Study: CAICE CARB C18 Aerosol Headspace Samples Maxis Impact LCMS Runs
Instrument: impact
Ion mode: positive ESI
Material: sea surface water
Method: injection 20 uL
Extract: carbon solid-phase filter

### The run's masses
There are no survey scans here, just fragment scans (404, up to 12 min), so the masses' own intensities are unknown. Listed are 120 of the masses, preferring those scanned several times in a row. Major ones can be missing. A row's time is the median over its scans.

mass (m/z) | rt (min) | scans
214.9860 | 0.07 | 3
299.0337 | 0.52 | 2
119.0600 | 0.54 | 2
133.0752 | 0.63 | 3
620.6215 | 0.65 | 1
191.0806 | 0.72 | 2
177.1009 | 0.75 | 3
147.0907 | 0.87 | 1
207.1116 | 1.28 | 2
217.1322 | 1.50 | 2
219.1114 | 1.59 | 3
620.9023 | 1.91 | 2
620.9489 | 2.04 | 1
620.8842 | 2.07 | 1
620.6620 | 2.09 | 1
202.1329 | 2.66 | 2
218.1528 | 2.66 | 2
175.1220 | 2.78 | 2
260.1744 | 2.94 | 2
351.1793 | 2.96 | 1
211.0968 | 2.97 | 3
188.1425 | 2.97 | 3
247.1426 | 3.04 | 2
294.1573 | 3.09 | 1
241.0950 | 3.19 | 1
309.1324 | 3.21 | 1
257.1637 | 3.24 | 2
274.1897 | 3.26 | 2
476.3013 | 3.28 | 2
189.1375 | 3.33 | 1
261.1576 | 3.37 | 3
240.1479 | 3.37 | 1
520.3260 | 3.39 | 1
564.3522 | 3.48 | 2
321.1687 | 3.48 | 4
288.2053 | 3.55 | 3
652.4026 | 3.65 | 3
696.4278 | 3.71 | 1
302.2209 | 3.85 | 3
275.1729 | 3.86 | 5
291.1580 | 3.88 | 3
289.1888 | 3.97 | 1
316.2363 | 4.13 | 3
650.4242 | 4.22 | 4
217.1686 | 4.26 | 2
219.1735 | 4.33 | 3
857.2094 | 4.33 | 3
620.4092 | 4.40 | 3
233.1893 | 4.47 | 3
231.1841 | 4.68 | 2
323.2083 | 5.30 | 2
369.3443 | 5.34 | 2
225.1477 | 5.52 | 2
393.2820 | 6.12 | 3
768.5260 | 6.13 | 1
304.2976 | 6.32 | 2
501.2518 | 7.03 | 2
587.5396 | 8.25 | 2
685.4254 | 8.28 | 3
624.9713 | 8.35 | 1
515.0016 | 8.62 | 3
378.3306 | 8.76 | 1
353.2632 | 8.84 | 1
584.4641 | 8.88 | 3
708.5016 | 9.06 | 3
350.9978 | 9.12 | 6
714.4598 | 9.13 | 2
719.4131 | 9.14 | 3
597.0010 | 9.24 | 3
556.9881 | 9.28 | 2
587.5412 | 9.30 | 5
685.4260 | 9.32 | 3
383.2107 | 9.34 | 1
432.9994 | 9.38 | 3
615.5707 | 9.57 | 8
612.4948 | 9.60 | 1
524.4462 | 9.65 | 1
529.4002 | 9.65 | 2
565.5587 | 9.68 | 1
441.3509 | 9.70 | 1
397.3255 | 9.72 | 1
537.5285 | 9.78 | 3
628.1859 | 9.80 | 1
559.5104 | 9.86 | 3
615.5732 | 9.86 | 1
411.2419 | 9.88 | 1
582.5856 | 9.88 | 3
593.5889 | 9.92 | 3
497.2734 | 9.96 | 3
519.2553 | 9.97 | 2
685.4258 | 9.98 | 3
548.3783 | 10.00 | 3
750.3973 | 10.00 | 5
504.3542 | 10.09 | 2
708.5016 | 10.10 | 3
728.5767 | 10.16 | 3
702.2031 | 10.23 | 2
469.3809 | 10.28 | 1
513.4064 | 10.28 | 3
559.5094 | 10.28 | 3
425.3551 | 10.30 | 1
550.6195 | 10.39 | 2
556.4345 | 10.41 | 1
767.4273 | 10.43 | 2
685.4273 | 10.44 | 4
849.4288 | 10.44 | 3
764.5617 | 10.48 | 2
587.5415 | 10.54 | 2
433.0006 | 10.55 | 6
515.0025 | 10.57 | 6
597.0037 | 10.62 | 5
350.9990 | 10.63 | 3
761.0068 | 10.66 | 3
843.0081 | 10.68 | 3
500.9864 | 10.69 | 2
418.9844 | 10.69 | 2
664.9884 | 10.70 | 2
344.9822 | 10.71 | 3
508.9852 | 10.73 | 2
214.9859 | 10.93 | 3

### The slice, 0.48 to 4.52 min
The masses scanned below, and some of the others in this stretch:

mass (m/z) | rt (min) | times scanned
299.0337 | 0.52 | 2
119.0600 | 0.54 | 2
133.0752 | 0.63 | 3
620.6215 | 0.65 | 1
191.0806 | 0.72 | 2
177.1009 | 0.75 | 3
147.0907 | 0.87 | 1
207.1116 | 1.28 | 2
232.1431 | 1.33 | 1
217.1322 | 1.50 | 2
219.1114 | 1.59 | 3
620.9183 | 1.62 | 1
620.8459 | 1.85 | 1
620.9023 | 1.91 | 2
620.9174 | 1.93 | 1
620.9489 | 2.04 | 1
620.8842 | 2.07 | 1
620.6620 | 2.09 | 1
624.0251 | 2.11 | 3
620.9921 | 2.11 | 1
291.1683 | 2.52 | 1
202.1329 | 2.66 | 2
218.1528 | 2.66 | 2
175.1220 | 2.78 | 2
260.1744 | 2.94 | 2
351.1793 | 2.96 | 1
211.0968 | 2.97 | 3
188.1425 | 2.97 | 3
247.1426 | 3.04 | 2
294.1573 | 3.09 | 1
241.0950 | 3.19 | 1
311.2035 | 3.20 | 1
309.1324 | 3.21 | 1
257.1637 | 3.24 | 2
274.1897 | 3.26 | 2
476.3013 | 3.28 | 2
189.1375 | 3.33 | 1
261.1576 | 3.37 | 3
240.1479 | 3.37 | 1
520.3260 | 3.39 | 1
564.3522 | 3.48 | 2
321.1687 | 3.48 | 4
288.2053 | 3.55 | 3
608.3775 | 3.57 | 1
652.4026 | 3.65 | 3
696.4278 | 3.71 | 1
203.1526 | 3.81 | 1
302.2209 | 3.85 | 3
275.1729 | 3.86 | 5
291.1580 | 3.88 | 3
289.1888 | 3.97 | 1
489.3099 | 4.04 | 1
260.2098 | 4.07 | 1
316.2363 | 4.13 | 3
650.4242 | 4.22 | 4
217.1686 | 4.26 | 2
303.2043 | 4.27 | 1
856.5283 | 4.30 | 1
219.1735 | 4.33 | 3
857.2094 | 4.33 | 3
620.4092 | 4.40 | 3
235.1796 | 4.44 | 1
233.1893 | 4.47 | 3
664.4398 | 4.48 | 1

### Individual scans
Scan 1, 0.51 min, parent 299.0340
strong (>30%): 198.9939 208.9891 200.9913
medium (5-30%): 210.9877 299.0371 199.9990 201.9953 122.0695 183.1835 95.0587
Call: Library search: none. No confident formula.

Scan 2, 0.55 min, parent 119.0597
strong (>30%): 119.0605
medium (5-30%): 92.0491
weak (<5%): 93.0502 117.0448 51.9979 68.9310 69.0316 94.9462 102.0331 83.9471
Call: Ion C7H7N2+, likely [M+H]+ of C7H6N2; structure open. A better scan would help confirm this. Estimated probability 0.83.
Annotated peaks:
  92.0491 C6H6N+ (loss of HCN)
  102.0331 C7H4N+ (loss of NH3)
  119.0605 precursor

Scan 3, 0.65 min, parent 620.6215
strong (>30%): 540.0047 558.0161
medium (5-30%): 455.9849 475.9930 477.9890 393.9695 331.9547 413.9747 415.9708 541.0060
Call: Reads as inorganic or metal-containing ion. Estimated probability 0.80.

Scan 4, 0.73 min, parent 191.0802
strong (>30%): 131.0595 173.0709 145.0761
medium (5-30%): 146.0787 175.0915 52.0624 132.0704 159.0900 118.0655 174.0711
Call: Tentatively Procodazole, O=C(O)CCc1nc2ccccc2[nH]1 (C10H10N2O2, [M+H]+). Estimated probability 0.58. Likely class: Benzimidazoles.
Annotated peaks:
  118.0655 C8H8N+ (loss of C2H3NO2)
  131.0595 C8H7N2+ (loss of C2H4O2)
  145.0761 C9H9N2+ (loss of CH2O2)
  173.0709 C10H9N2O+ (loss of H2O)
Chance of each structure for C10H10N2O2 [M+H]+:
  Procodazole, O=C(O)CCc1nc2ccccc2[nH]1: 58%
  other: 42%

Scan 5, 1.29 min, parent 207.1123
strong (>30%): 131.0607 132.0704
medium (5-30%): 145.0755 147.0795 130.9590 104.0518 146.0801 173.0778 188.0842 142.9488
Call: Ion C11H15N2O2+, likely [M+H]+ of C11H14N2O2; structure open. Estimated probability 0.93.
Annotated peaks:
  131.0607 C8H7N2+ (loss of C3H8O2)
  145.0755 C9H9N2+ (loss of C2H6O2)
  147.0795 C10H11O+ (loss of CH4N2O)

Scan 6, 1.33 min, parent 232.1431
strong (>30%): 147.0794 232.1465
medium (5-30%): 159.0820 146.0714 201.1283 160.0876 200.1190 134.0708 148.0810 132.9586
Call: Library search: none. Tentative formulas, best first: C13H18N3O+ 0.92. If right, neutral C13H17N3O, [M+H]+. Assuming C13H18N3O+: fragment formulas: 200.1190 C12H14N3+, 160.0876 C9H10N3+, 159.0820 C11H11O+, 147.0794 C10H11O+, 146.0714 C8H8N3+, 134.0708 C7H8N3+. Mass differences fit CH4O to 200.1190.

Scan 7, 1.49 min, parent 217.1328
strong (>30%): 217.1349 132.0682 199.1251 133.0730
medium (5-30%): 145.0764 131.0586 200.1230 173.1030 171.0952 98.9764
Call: Ion C13H17N2O+, likely [M+H]+ of C13H16N2O; structure open.

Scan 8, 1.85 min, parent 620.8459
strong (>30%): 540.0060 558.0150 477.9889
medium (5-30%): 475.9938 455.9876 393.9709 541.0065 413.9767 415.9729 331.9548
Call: Reads as inorganic or metal-containing ion. Estimated probability 0.80.

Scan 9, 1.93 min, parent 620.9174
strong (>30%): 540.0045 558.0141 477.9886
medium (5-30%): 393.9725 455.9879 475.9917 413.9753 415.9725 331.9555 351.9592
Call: Reads as inorganic or metal-containing ion. Estimated probability 0.80.

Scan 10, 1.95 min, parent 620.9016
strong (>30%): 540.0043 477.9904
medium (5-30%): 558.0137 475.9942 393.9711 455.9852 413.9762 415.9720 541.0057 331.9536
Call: Reads as inorganic or metal-containing ion. Estimated probability 0.80.

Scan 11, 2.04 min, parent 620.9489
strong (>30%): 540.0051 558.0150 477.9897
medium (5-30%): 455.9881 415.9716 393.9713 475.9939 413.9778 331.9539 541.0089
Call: Reads as inorganic or metal-containing ion. Estimated probability 0.80.

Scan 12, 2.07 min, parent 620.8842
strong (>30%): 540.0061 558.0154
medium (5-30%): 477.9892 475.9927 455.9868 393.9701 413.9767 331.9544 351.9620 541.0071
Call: Reads as inorganic or metal-containing ion. Estimated probability 0.80.

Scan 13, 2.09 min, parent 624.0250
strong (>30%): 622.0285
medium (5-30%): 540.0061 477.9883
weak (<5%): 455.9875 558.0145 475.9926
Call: Reads as inorganic or metal-containing ion. A better scan would help confirm this. Estimated probability 0.69.

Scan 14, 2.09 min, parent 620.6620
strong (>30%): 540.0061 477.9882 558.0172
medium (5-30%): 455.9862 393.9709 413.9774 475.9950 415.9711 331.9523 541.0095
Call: Reads as inorganic or metal-containing ion. Estimated probability 0.80.

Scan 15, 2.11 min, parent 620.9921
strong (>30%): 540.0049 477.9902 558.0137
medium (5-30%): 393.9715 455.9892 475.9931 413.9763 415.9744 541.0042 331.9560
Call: Reads as inorganic or metal-containing ion. Estimated probability 0.80.

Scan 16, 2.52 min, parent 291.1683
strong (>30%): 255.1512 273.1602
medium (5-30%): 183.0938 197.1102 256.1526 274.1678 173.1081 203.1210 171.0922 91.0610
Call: Ion C16H23N2O3+, likely [M+H]+ of C16H22N2O3; structure open. Estimated probability 0.79.
Annotated peaks:
  171.0922 C11H11N2+ (loss of C5H12O3)
  173.1081 C11H13N2+ (loss of C5H10O3)
  255.1512 C16H19N2O+ (loss of 2 H2O)
  273.1602 C16H21N2O2+ (loss of H2O)

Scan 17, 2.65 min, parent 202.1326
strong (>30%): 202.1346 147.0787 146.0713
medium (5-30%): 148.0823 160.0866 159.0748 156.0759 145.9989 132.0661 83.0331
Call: Ion C12H16N3+, likely [M+H]+ of C12H15N3; structure open. A better scan would help confirm this. Estimated probability 0.75.
Annotated peaks:
  146.0713 C8H8N3+ (loss of C4H8)
  160.0866 C9H10N3+ (loss of C3H6)
  202.1346 precursor

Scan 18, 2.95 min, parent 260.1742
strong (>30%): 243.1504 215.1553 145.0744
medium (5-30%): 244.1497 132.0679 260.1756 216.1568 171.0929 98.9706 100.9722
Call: Ion C15H22N3O+, likely [M+H]+ of C15H21N3O; structure open. Estimated probability 0.94.
Annotated peaks:
  145.0744 C9H9N2+ (loss of C6H13NO)
  171.0929 C11H11N2+ (loss of C4H11NO)
  215.1553 C14H19N2+ (loss of CH3NO)
  243.1504 C15H19N2O+ (loss of NH3)
  260.1756 precursor
Chance of each structure for C15H21N3O [M+H]+:
  NC(=O)CCCCCCCc1nc2ccccc2[nH]1 (in silico): 18%
  other: 82%

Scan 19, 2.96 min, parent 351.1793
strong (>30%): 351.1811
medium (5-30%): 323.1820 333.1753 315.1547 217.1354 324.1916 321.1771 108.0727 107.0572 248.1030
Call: Best ion formula, uncertain: C19H27O6+. The call may need more than this one scan.

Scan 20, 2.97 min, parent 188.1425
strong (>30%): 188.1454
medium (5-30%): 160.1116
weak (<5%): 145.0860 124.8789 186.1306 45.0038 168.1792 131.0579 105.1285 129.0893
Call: Best ion formula, uncertain: C13H18N+.

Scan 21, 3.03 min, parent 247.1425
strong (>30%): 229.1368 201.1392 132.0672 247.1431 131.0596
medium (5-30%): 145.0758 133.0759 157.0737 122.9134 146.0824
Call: Composition C14H19N2O2+; not identified further. Estimated probability 1.00. Likely class: Benzimidazoles.
Annotated peaks:
  131.0596 C8H7N2+ (loss of C6H12O2)
  133.0759 C8H9N2+ (loss of C6H10O2)
  145.0758 C9H9N2+ (loss of C5H10O2)
  201.1392 C13H17N2+ (loss of CH2O2)
  247.1431 precursor

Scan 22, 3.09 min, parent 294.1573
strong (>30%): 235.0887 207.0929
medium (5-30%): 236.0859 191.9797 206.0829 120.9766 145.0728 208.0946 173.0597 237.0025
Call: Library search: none. Tentative formulas, best first: C18H20N3O+ 0.20.

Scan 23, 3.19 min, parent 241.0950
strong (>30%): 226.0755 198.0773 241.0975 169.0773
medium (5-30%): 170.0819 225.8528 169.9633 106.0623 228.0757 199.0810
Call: Ion C14H13N2O2+, likely [M+H]+ of C14H12N2O2; structure open. Estimated probability 0.95.
Annotated peaks:
  169.0773 C11H9N2+ (loss of C3H4O2)
  241.0975 precursor
Chance of each structure for C14H12N2O2 [M+H]+:
  2-(1H-benzimidazol-2-yl)-6-methoxyphenol, COc1cccc(-c2nc3ccccc3[nH]2)c1O: 22%
  4-(1H-benzimidazol-2-yl)-2-methoxyphenol, COc1cc(-c2nc3ccccc3[nH]2)ccc1O: 12%
  other: 66%

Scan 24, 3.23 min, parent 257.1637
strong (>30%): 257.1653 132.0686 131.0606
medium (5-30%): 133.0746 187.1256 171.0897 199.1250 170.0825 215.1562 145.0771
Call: Composition C16H21N2O+; not identified further. Estimated probability 1.00. Likely class: Benzimidazoles.
Annotated peaks:
  131.0606 C8H7N2+ (loss of C8H14O)
  145.0771 C9H9N2+ (loss of C7H12O)
  171.0897 C11H11N2+ (loss of C5H10O)
  199.1250 C13H15N2+ (loss of C3H6O)
  215.1562 C14H19N2+ (loss of C2H2O)
  257.1653 precursor

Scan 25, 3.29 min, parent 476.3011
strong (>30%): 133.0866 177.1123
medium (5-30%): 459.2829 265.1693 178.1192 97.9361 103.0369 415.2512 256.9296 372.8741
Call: Likely decaethylene glycol, OCCOCCOCCOCCOCCOCCOCCOCCOCCOCCO (C20H42O11, [M+NH4]+). Estimated probability 0.82.
Annotated peaks:
  133.0866 C6H13O3+ from *CCOCCOCCO
  177.1123 C8H17O4+ from *CCOCCOCCOCCO
  415.2512 C18H39O10+ from *OCCOCCOCCOCCOCCOCCOCCOCCOCCO
  459.2829 C20H43O11+ (loss of NH3)
Chance of each structure for C20H42O11 [M+NH4]+:
  decaethylene glycol, OCCOCCOCCOCCOCCOCCOCCOCCOCCOCCO: 82%
  other: 18%

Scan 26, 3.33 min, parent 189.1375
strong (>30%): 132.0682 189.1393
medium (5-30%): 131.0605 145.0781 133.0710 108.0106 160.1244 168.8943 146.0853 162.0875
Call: Ion C12H17N2+, likely [M+H]+ of C12H16N2; structure open. A better scan would help confirm this. Estimated probability 0.93.
Annotated peaks:
  131.0605 C8H7N2+ (loss of C4H10)
Chance of each structure for C12H16N2 [M+H]+:
  2-pentyl-1H-benzimidazole, CCCCCc1nc2ccccc2[nH]1: 27%
  2-(3-methylbutyl)-1H-benzimidazole, CC(C)CCc1nc2ccccc2[nH]1: 5%
  other: 68%

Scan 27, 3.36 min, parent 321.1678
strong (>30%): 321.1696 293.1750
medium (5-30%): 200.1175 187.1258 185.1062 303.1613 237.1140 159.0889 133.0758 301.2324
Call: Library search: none. No confident formula. Mass differences fit H2O to 303.1613, CO to 293.1750.

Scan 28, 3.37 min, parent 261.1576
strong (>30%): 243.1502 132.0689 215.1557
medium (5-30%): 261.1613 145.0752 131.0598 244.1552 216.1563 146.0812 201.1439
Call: Ion C15H21N2O2+, likely [M+H]+ of C15H20N2O2; structure open. Estimated probability 0.97.
Annotated peaks:
  131.0598 C8H7N2+ (loss of C7H14O2)
  145.0752 C9H9N2+ (loss of C6H12O2)
  215.1557 C14H19N2+ (loss of CH2O2)
  243.1502 C15H19N2O+ (loss of H2O)
  261.1613 precursor
Chance of each structure for C15H20N2O2 [M+H]+:
  O=C(O)CCCCCCCc1nc2ccccc2[nH]1 (in silico): 21%
  other: 79%

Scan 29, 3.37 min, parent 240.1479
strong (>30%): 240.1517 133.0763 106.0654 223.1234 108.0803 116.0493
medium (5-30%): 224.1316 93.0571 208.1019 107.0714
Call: C15H17N3, [M+H]+: Ditolylguanidine or an isomer (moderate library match). Cc1ccccc1N=C(N)Nc1ccccc1C.
Annotated peaks:
  106.0654 C7H8N+ (loss of C8H10N2)
  108.0803 C7H10N+ (loss of C8H8N2)
  116.0493 C8H6N+ (loss of C7H12N2)
  133.0763 C8H9N2+ (loss of C7H9N)
  223.1234 C15H15N2+ (loss of NH3)
  240.1517 precursor

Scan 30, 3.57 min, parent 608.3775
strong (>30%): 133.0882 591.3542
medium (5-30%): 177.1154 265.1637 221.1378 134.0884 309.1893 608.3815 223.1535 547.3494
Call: Best ion formula, uncertain: C26H58NO14+. Estimated probability 0.58.
Annotated peaks:
  221.1378 C10H21O5+
  223.1535 C10H23O5+
  265.1637 C12H25O6+
  309.1893 C14H29O7+
  591.3542 C26H55O14+ (loss of NH3)
  608.3815 precursor

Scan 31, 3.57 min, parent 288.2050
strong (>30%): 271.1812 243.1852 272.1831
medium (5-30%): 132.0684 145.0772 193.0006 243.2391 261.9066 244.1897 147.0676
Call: Best ion formula, uncertain: C17H26N3O+. Estimated probability 0.75.
Annotated peaks:
  145.0772 C9H9N2+ (loss of C8H17NO)
  243.1852 C16H23N2+ (loss of CH3NO)
  271.1812 C17H23N2O+ (loss of NH3)

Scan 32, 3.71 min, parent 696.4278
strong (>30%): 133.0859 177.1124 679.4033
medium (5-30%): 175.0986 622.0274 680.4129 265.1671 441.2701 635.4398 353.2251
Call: Best ion formula, uncertain: C30H66NO16+. A better scan would help confirm this. Estimated probability 0.71.
Annotated peaks:
  133.0859 C6H13O3+
  177.1124 C8H17O4+
  353.2251 C27H29+
  679.4033 C30H63O16+ (loss of NH3)
  680.4129 C29H62NO16+ (loss of CH4)

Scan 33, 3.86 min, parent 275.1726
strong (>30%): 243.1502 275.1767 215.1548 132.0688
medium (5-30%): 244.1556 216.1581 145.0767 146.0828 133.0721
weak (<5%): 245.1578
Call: Ion C16H23N2O2+, likely [M+H]+ of C16H22N2O2; structure open. Estimated probability 0.97.
Annotated peaks:
  145.0767 C9H9N2+ (loss of C7H14O2)
  215.1548 C14H19N2+ (loss of C2H4O2)
  243.1502 C15H19N2O+ (loss of CH4O)
  275.1767 precursor
Chance of each structure for C16H22N2O2 [M+H]+:
  COC(=O)CCCCCCCc1nc2ccccc2[nH]1 (in silico): 22%
  other: 78%

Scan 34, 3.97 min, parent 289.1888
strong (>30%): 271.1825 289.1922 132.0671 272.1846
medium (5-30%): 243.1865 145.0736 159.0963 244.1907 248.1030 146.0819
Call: Ion C17H25N2O2+, likely [M+H]+ of C17H24N2O2; structure open. Estimated probability 0.95.
Annotated peaks:
  243.1865 C16H23N2+ (loss of CH2O2)
  271.1825 C17H23N2O+ (loss of H2O)
  289.1922 precursor
Chance of each structure for C17H24N2O2 [M+H]+:
  O=C(O)CCCCCCCCCc1nc2ccccc2[nH]1 (in silico): 19%
  other: 81%

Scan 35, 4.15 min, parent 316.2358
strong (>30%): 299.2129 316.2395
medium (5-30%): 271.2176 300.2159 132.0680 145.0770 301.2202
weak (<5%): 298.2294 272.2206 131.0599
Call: Ion C19H30N3O+, likely [M+H]+ of C19H29N3O; structure open. Estimated probability 0.97.
Annotated peaks:
  145.0770 C9H9N2+ (loss of C10H21NO)
  271.2176 C18H27N2+ (loss of CH3NO)
  299.2129 C19H27N2O+ (loss of NH3)
  316.2395 precursor
Chance of each structure for C19H29N3O [M+H]+:
  NC(=O)CCCCCCCCCCCc1nc2ccccc2[nH]1 (in silico): 21%
  other: 79%

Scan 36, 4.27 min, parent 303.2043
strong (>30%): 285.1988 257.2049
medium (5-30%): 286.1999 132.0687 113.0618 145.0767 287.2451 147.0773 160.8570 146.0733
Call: Best ion formula, uncertain: C18H27N2O2+. Estimated probability 0.59.
Annotated peaks:
  145.0767 C9H9N2+ (loss of C9H18O2)
  285.1988 C18H25N2O+ (loss of H2O)

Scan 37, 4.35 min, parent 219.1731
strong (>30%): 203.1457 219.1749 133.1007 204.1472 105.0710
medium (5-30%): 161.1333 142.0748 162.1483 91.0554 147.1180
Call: Composition C15H23O+; not identified further. Some main peaks are unassigned, so the spectrum may be mixed.

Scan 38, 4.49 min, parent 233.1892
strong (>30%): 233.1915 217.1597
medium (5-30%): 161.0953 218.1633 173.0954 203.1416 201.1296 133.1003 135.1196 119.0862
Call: Ion C16H25O+, likely [M+H]+ of C16H24O; structure open. Estimated probability 0.77.
Annotated peaks:
  119.0862 C9H11+ (loss of C7H14O)
  133.1003 C10H13+ (loss of C6H12O)
  161.0953 C11H13O+ (loss of C5H12)
  203.1416 C14H19O+ (loss of C2H6)
  217.1597 C15H21O+ (loss of CH4)
  233.1915 precursor
Chance of each structure for C16H24O [M+H]+:
  1-(3,5-ditert-butylphenyl)ethanone, CC(=O)c1cc(C(C)(C)C)cc(C(C)(C)C)c1: 10%
  other: 90%

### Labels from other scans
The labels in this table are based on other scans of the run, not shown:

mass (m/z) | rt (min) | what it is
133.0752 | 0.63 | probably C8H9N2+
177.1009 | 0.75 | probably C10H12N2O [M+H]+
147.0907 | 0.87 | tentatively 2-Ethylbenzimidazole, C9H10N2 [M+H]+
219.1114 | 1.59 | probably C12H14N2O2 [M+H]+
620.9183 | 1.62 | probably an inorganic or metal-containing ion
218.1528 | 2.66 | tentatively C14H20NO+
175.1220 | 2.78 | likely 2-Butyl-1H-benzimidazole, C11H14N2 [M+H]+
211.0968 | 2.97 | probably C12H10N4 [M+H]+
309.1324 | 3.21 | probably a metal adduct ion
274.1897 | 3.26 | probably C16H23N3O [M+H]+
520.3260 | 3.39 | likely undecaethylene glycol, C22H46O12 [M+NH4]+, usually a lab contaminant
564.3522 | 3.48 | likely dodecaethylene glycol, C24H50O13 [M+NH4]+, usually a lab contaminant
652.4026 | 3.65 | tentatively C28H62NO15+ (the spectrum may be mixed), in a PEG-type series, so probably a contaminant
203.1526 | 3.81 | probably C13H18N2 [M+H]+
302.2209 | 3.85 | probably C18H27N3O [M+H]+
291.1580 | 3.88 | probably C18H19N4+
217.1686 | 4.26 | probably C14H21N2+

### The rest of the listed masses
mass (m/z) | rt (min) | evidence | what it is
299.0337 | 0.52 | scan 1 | unlabelled
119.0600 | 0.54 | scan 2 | probably C7H6N2 [M+H]+
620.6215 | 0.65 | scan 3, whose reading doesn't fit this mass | unlabelled
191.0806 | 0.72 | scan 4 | tentatively Procodazole, C10H10N2O2 [M+H]+
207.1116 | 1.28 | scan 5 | probably C11H14N2O2 [M+H]+
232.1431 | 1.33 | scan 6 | unlabelled
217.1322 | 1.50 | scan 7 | probably C13H16N2O [M+H]+
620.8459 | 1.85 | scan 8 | probably an inorganic or metal-containing ion
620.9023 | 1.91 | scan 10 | probably an inorganic or metal-containing ion
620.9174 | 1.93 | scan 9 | probably an inorganic or metal-containing ion
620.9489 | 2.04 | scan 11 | probably an inorganic or metal-containing ion
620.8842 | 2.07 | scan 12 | probably an inorganic or metal-containing ion
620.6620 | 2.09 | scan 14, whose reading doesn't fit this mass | unlabelled
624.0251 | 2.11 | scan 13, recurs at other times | probably an inorganic or metal-containing ion (perhaps background, or a peak's tail)
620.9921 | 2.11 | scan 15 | probably an inorganic or metal-containing ion
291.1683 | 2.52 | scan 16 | probably C16H22N2O3 [M+H]+
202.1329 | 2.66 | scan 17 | probably C12H15N3 [M+H]+
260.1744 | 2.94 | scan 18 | probably C15H21N3O [M+H]+
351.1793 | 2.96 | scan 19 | tentatively C19H27O6+
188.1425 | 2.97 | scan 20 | tentatively C13H18N+
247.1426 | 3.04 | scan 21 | C14H19N2O2+
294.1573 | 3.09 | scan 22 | unlabelled
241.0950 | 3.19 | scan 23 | probably C14H12N2O2 [M+H]+
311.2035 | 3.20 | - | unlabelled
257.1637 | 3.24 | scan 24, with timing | probably [M+H-NH3]+ of the molecule that gives 274.1897 (C16H23N3O)
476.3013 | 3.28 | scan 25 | likely decaethylene glycol, C20H42O11 [M+NH4]+, usually a lab contaminant
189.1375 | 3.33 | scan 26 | probably C12H16N2 [M+H]+
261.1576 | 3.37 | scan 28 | probably C15H20N2O2 [M+H]+
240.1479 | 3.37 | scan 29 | tentatively Ditolylguanidine or an isomer, C15H17N3 [M+H]+, usually a lab contaminant
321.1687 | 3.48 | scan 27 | unlabelled
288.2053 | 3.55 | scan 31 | tentatively C17H26N3O+
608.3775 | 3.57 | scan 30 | tentatively C26H58NO14+, in a PEG-type series, so probably a contaminant
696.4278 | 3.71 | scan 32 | tentatively C30H66NO16+, in a PEG-type series, so probably a contaminant
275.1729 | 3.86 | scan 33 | probably C16H22N2O2 [M+H]+
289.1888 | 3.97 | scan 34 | probably C17H24N2O2 [M+H]+
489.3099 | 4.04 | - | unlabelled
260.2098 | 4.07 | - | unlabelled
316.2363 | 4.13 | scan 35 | probably C19H29N3O [M+H]+
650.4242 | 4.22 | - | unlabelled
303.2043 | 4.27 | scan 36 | tentatively C18H27N2O2+
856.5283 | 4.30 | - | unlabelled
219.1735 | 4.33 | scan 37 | probably C15H23O+ (the spectrum may be mixed)
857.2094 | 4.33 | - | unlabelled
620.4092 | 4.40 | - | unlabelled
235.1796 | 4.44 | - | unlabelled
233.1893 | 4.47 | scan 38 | probably C16H24O [M+H]+
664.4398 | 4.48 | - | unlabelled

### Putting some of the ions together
- At 3.26 min, 2 masses probably come from one molecule, C16H23N3O: 274.1897 [M+H]+ and 257.1637 [M+H-NH3]+.